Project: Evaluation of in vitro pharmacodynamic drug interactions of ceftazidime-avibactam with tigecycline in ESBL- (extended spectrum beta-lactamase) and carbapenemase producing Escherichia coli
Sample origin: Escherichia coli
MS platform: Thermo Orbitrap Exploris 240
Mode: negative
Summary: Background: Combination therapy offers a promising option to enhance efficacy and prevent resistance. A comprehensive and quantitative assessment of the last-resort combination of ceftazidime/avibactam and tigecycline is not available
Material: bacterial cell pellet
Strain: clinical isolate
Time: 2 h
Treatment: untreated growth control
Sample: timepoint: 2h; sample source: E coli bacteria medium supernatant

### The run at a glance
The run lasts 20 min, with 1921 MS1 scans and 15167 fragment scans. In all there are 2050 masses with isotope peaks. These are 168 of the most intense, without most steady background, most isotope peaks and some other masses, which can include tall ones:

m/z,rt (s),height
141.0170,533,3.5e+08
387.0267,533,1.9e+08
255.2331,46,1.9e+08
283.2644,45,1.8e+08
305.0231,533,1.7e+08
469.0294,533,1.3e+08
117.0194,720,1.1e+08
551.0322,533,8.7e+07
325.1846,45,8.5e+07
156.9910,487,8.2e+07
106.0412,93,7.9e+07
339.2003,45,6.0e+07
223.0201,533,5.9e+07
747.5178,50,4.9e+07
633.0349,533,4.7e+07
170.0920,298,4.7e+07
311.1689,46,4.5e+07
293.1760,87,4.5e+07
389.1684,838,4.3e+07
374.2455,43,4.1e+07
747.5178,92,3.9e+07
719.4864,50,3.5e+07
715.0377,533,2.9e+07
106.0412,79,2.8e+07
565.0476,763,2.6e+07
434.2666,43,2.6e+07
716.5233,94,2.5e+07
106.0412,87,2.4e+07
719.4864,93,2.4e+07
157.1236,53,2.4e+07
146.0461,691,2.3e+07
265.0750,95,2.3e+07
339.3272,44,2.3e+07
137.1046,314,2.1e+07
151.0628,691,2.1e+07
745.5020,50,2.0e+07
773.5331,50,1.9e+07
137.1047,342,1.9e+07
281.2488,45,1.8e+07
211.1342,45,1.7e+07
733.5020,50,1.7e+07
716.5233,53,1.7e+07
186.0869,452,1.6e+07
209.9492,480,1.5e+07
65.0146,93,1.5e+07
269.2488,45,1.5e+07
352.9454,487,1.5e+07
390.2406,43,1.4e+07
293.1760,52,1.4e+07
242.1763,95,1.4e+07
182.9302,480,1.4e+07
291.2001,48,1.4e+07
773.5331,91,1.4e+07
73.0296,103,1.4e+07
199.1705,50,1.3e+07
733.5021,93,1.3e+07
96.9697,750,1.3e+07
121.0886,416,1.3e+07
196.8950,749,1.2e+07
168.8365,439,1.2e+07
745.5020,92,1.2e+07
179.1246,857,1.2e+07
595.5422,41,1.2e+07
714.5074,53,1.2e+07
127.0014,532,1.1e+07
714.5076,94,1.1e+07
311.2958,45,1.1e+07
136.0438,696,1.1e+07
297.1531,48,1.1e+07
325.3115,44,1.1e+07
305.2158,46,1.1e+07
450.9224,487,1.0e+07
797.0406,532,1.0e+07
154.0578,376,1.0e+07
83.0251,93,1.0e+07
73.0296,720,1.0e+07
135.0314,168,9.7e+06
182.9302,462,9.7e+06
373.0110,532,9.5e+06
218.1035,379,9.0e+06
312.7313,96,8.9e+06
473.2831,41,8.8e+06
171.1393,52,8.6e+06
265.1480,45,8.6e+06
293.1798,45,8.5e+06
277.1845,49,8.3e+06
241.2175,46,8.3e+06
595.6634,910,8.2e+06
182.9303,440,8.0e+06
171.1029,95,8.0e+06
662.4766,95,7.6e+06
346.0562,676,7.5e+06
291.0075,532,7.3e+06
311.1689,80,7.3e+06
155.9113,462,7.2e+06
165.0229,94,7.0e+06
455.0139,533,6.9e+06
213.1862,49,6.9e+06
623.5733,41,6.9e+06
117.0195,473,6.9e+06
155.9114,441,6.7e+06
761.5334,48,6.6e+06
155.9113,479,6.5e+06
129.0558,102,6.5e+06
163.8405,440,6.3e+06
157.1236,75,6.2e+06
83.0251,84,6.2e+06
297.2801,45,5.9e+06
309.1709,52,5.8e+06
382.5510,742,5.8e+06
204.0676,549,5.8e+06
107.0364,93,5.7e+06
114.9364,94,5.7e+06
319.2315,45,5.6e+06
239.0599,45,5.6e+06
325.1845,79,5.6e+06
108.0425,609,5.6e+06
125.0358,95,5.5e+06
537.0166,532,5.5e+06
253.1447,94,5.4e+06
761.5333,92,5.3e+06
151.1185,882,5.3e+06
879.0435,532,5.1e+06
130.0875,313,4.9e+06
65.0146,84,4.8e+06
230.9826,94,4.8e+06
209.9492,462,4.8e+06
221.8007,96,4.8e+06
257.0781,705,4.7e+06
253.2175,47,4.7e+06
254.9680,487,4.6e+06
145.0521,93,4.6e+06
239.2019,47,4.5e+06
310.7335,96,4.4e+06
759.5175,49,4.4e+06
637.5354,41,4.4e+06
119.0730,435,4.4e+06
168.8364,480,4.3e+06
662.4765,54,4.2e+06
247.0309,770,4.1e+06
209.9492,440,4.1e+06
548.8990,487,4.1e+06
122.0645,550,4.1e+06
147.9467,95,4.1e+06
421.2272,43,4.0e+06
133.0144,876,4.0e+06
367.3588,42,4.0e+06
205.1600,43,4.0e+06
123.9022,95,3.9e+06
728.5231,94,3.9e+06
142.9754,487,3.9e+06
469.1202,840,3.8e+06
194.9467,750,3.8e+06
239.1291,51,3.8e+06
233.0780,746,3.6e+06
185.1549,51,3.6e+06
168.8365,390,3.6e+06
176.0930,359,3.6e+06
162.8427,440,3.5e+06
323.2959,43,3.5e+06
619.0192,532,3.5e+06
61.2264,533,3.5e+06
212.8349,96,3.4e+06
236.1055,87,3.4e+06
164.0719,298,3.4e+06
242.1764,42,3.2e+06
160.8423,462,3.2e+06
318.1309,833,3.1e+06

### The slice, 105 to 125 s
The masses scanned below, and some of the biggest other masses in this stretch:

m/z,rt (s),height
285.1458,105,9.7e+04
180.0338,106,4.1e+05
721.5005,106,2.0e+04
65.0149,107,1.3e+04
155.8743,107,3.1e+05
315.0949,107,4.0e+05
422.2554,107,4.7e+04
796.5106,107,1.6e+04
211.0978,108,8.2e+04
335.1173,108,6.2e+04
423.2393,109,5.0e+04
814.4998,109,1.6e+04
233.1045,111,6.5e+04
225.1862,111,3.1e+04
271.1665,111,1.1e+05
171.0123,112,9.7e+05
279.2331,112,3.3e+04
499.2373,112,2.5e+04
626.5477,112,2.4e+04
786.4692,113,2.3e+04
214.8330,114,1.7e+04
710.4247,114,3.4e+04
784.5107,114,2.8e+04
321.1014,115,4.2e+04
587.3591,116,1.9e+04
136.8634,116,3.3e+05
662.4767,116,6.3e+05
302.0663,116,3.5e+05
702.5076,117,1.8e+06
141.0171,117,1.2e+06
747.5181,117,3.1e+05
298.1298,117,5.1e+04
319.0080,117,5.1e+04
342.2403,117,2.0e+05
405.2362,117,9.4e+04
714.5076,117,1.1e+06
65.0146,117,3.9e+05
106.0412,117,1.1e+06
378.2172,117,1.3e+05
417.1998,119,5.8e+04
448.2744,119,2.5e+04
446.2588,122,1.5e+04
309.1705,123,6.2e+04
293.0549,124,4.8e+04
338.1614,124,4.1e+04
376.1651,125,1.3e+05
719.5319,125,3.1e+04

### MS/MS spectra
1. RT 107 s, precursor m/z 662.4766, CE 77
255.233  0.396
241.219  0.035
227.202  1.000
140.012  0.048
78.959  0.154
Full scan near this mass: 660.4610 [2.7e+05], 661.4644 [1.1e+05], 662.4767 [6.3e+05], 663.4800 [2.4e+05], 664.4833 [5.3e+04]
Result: The fragments point to phosphatidylethanolamine: PE 14:0_16:0, C35H70NO8P, [M-H]-.
Peaks: m/z 78.959 O3P-; m/z 140.012 C2H7NO4P-; m/z 227.202 C14H27O2-; m/z 255.233 C16H31O2-

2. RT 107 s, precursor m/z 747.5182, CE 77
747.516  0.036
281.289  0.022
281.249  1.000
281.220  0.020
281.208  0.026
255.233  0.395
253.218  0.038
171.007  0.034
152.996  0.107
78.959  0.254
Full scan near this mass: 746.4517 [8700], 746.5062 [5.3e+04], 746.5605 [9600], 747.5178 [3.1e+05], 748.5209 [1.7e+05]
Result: Level 3: PG 16:0_18:1 | C40H77O10P | [M-H]-.
Peaks: m/z 78.959 O3P-; m/z 152.996 C3H6O5P-; m/z 255.233 C16H31O2-; m/z 281.249 C18H33O2-; m/z 747.516 C40H76O10P- precursor

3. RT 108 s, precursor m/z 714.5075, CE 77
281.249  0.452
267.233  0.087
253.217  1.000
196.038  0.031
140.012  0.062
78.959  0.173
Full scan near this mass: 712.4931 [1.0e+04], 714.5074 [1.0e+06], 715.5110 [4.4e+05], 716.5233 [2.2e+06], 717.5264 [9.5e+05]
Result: The fragments point to phosphatidylethanolamine: PE 16:1_18:1, C39H74NO8P, [M-H]-.
Peaks: m/z 78.959 O3P-; m/z 140.012 C2H7NO4P-; m/z 253.217 C16H29O2-; m/z 267.233 C17H31O2-; m/z 281.249 C18H33O2-

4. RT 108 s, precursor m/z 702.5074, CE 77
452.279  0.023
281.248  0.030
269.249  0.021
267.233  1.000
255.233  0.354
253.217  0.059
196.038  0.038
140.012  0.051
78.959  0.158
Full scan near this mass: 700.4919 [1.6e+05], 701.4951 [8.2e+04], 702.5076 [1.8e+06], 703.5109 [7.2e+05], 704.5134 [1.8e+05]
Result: The fragments point to phosphatidylethanolamine: PE 16:0_17:1, C38H74NO8P, [M-H]-. Chain lengths come from the fragments; sn-positions and double-bond positions are open.
Peaks: m/z 78.959 O3P-; m/z 140.012 C2H7NO4P-; m/z 253.217 C16H29O2-; m/z 255.233 C16H31O2-; m/z 267.233 C17H31O2-

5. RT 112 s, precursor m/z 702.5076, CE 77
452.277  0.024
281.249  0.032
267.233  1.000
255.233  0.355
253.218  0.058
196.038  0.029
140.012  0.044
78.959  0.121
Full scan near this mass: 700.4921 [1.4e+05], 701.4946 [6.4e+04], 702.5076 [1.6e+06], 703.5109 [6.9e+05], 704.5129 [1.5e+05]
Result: PE 16:0_17:1, C38H74NO8P, [M-H]-; phosphatidylethanolamine by its class-specific fragments. Double-bond positions are not determined.
Peaks: m/z 78.959 O3P-; m/z 140.012 C2H7NO4P-; m/z 253.218 C16H29O2-; m/z 255.233 C16H31O2-; m/z 267.233 C17H31O2-

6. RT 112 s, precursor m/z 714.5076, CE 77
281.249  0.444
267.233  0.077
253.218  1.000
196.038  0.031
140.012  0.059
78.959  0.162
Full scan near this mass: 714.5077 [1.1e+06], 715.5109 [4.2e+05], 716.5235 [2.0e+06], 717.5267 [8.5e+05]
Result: PE 16:1_18:1, C39H74NO8P, [M-H]-; phosphatidylethanolamine by its class-specific fragments. Chain lengths come from the fragments; sn-positions and double-bond positions are open.
Peaks: m/z 78.959 O3P-; m/z 140.012 C2H7NO4P-; m/z 253.218 C16H29O2-; m/z 267.233 C17H31O2-; m/z 281.249 C18H33O2-

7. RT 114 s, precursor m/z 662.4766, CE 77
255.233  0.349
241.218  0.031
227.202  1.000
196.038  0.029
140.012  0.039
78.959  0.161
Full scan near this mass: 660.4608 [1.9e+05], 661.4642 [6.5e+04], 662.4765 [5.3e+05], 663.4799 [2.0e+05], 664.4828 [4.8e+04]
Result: Lipid: PE 14:0_16:0 (C35H70NO8P, [M-H]-). The spectrum gives chain length, not branching or attachment site.
Peaks: m/z 78.959 O3P-; m/z 227.202 C14H27O2-; m/z 255.233 C16H31O2-

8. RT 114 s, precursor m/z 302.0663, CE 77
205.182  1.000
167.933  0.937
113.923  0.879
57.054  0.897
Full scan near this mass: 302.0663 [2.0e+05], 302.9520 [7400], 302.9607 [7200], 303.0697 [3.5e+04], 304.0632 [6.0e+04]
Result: Best ion formula, uncertain: C10H13ClN5O4-. Some main peaks are unassigned, so the spectrum may be mixed.

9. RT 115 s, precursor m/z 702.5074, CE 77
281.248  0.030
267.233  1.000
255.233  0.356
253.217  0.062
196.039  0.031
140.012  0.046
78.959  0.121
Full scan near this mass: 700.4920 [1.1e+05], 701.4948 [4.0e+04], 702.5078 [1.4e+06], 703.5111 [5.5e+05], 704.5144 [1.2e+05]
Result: [M-H]- of PE 16:0_17:1, C38H74NO8P (rule-based lipid annotation).
Peaks: m/z 78.959 O3P-; m/z 140.012 C2H7NO4P-; m/z 253.217 C16H29O2-; m/z 255.233 C16H31O2-; m/z 267.233 C17H31O2-

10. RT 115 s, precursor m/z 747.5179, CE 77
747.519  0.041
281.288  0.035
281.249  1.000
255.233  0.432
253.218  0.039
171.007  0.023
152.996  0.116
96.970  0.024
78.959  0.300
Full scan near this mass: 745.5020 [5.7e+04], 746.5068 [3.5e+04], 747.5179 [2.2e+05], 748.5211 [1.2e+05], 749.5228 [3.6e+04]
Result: The fragments point to phosphatidylglycerol (or its isomer BMP): PG 16:0_18:1, C40H77O10P, [M-H]-.
Peaks: m/z 78.959 O3P-; m/z 152.996 C3H6O5P-; m/z 255.233 C16H31O2-; m/z 281.249 C18H33O2-; m/z 747.519 C40H76O10P- precursor

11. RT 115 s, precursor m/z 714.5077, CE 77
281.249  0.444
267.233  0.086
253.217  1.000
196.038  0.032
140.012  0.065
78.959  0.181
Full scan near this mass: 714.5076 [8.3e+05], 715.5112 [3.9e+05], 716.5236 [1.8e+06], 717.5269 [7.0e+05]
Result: phosphatidylethanolamine; PE 16:1_18:1; C39H74NO8P; [M-H]-. Double-bond positions are not determined.
Peaks: m/z 78.959 O3P-; m/z 140.012 C2H7NO4P-; m/z 253.217 C16H29O2-; m/z 267.233 C17H31O2-; m/z 281.249 C18H33O2-

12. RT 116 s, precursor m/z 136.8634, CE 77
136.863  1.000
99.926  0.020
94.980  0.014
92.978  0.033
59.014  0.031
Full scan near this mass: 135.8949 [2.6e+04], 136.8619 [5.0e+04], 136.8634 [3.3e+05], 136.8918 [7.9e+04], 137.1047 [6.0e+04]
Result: Likely inorganic or metal-containing ion. This scan alone may not settle the call. (p = 0.78)

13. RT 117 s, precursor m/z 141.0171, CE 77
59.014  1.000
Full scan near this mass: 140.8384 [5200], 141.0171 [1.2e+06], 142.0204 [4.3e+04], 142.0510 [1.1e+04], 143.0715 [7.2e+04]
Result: Best ion formula, uncertain: C4H6NaO4-. This ion alone may not settle the call. (p = 0.82).
Peaks: m/z 59.014 C2H3O2- loss of C2H3NaO2

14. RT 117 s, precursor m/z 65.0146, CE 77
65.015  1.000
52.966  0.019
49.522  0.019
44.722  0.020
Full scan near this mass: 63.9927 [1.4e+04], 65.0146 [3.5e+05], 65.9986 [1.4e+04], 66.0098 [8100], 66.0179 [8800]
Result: The ion is C3HN2-. This ion alone may not settle the call.

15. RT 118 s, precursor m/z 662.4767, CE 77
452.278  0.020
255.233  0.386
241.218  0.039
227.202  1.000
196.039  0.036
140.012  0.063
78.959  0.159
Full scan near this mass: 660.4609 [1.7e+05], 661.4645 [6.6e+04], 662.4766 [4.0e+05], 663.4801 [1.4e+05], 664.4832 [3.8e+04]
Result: Fragments are those of a phosphatidylethanolamine. Mass fits PE 14:0_16:0, C35H70NO8P, as [M-H]-. Branching and the place of the chain on the backbone are not determined.
Peaks: m/z 78.959 O3P-; m/z 140.012 C2H7NO4P-; m/z 227.202 C14H27O2-; m/z 255.233 C16H31O2-

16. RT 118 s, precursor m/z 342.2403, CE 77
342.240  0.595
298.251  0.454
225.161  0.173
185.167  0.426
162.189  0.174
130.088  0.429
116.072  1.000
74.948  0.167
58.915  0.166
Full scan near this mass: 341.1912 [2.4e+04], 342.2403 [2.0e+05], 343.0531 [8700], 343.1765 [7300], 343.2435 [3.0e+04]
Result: Likely formula C17H33N3O4 ([M-H]-, ion C17H32N3O4-). (p = 0.97).
Peaks: m/z 116.072 C5H10NO2-; m/z 130.088 C6H12NO2-; m/z 185.167 C10H21N2O- loss of C7H11NO3; m/z 225.161 C12H21N2O2- loss of C5H11NO2; m/z 298.251 C16H32N3O2- loss of CO2; m/z 342.240 C17H32N3O4- precursor

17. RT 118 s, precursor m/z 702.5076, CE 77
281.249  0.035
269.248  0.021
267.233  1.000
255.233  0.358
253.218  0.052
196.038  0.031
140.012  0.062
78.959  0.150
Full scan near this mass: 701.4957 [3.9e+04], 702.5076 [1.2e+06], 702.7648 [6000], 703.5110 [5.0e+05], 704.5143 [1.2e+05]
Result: Fragments are those of a phosphatidylethanolamine. Mass fits PE 16:0_17:1, C38H74NO8P, as [M-H]-.
Peaks: m/z 78.959 O3P-; m/z 140.012 C2H7NO4P-; m/z 253.218 C16H29O2-; m/z 255.233 C16H31O2-; m/z 267.233 C17H31O2-

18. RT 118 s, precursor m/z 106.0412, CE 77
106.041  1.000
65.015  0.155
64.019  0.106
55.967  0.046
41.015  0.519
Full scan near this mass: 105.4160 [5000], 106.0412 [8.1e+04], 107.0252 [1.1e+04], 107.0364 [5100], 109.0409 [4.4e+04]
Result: The ion is C5H4N3-. (p = 1.00).
Peaks: m/z 64.019 C4H2N- loss of CH2N2; m/z 65.015 C3HN2- loss of C2H3N; m/z 106.041 C5H4N3- precursor

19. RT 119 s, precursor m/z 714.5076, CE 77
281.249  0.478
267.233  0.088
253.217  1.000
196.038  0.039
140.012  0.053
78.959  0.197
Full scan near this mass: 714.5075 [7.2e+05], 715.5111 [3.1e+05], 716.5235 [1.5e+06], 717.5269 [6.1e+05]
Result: Lipid: PE 16:1_18:1 (C39H74NO8P, [M-H]-). Double-bond positions are not determined.
Peaks: m/z 78.959 O3P-; m/z 140.012 C2H7NO4P-; m/z 253.217 C16H29O2-; m/z 267.233 C17H31O2-; m/z 281.249 C18H33O2-

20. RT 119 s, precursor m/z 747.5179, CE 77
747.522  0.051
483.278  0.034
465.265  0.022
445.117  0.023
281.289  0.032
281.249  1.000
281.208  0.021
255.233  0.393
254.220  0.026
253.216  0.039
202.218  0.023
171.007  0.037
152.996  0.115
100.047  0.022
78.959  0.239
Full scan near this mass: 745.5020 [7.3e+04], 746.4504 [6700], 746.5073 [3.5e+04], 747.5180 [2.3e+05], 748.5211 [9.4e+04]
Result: [M-H]- of PG 16:0_18:1, C40H77O10P (rule-based lipid annotation). Double-bond positions are not determined.
Peaks: m/z 78.959 O3P-; m/z 152.996 C3H6O5P-; m/z 255.233 C16H31O2-; m/z 281.249 C18H33O2-; m/z 747.522 C40H76O10P- precursor

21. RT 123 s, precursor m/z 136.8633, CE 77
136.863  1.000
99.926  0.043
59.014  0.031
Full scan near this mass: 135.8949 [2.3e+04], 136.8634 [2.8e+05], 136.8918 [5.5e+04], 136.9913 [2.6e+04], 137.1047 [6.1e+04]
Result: Likely inorganic or metal-containing ion. This scan alone may not settle the call. (p = 0.78)

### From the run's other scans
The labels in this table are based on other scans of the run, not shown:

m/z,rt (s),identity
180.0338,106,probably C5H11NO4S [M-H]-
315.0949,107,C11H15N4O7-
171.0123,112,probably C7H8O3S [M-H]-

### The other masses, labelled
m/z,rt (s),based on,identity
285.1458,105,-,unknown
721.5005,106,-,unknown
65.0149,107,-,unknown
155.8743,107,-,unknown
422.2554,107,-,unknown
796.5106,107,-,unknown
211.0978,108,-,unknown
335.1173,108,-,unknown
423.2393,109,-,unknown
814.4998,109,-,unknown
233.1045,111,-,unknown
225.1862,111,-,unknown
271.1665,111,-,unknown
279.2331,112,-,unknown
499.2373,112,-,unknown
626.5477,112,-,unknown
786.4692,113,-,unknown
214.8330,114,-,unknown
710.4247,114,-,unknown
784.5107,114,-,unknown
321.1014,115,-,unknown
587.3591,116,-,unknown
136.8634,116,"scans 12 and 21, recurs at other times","probably an inorganic or metal-containing ion (perhaps background, or a peak's tail)"
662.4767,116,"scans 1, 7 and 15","PE 14:0_16:0, C35H70NO8P [M-H]-"
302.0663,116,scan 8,tentatively C10H13ClN5O4- (the spectrum may be mixed)
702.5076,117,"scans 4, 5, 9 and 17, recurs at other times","PE 16:0_17:1, C38H74NO8P [M-H]- (perhaps background, or a peak's tail)"
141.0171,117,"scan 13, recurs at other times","tentatively C4H6NaO4- (perhaps background, or a peak's tail)"
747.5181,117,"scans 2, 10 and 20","PG 16:0_18:1 or its isomer BMP, C40H77O10P [M-H]-"
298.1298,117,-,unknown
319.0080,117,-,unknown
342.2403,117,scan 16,probably C17H33N3O4 [M-H]-
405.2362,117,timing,probably [M+NO3]- of the molecule that gives 342.2403 (C17H33N3O4)
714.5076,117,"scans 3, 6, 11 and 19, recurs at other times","PE 16:1_18:1, C39H74NO8P [M-H]- (perhaps background, or a peak's tail)"
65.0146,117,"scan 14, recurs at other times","probably C3HN2- (perhaps background, or a peak's tail)"
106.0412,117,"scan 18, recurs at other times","C5H4N3- (perhaps background, or a peak's tail)"
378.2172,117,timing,probably [M+Cl]- of the molecule that gives 342.2403 (C17H33N3O4)
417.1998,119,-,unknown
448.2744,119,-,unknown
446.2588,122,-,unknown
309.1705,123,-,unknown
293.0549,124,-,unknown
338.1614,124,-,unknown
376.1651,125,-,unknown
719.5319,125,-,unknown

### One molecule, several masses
- At 117 s, 3 masses probably come from one molecule, C17H33N3O4: 342.2403 [M-H]-, 378.2172 [M+Cl]- and 405.2362 [M+NO3]-.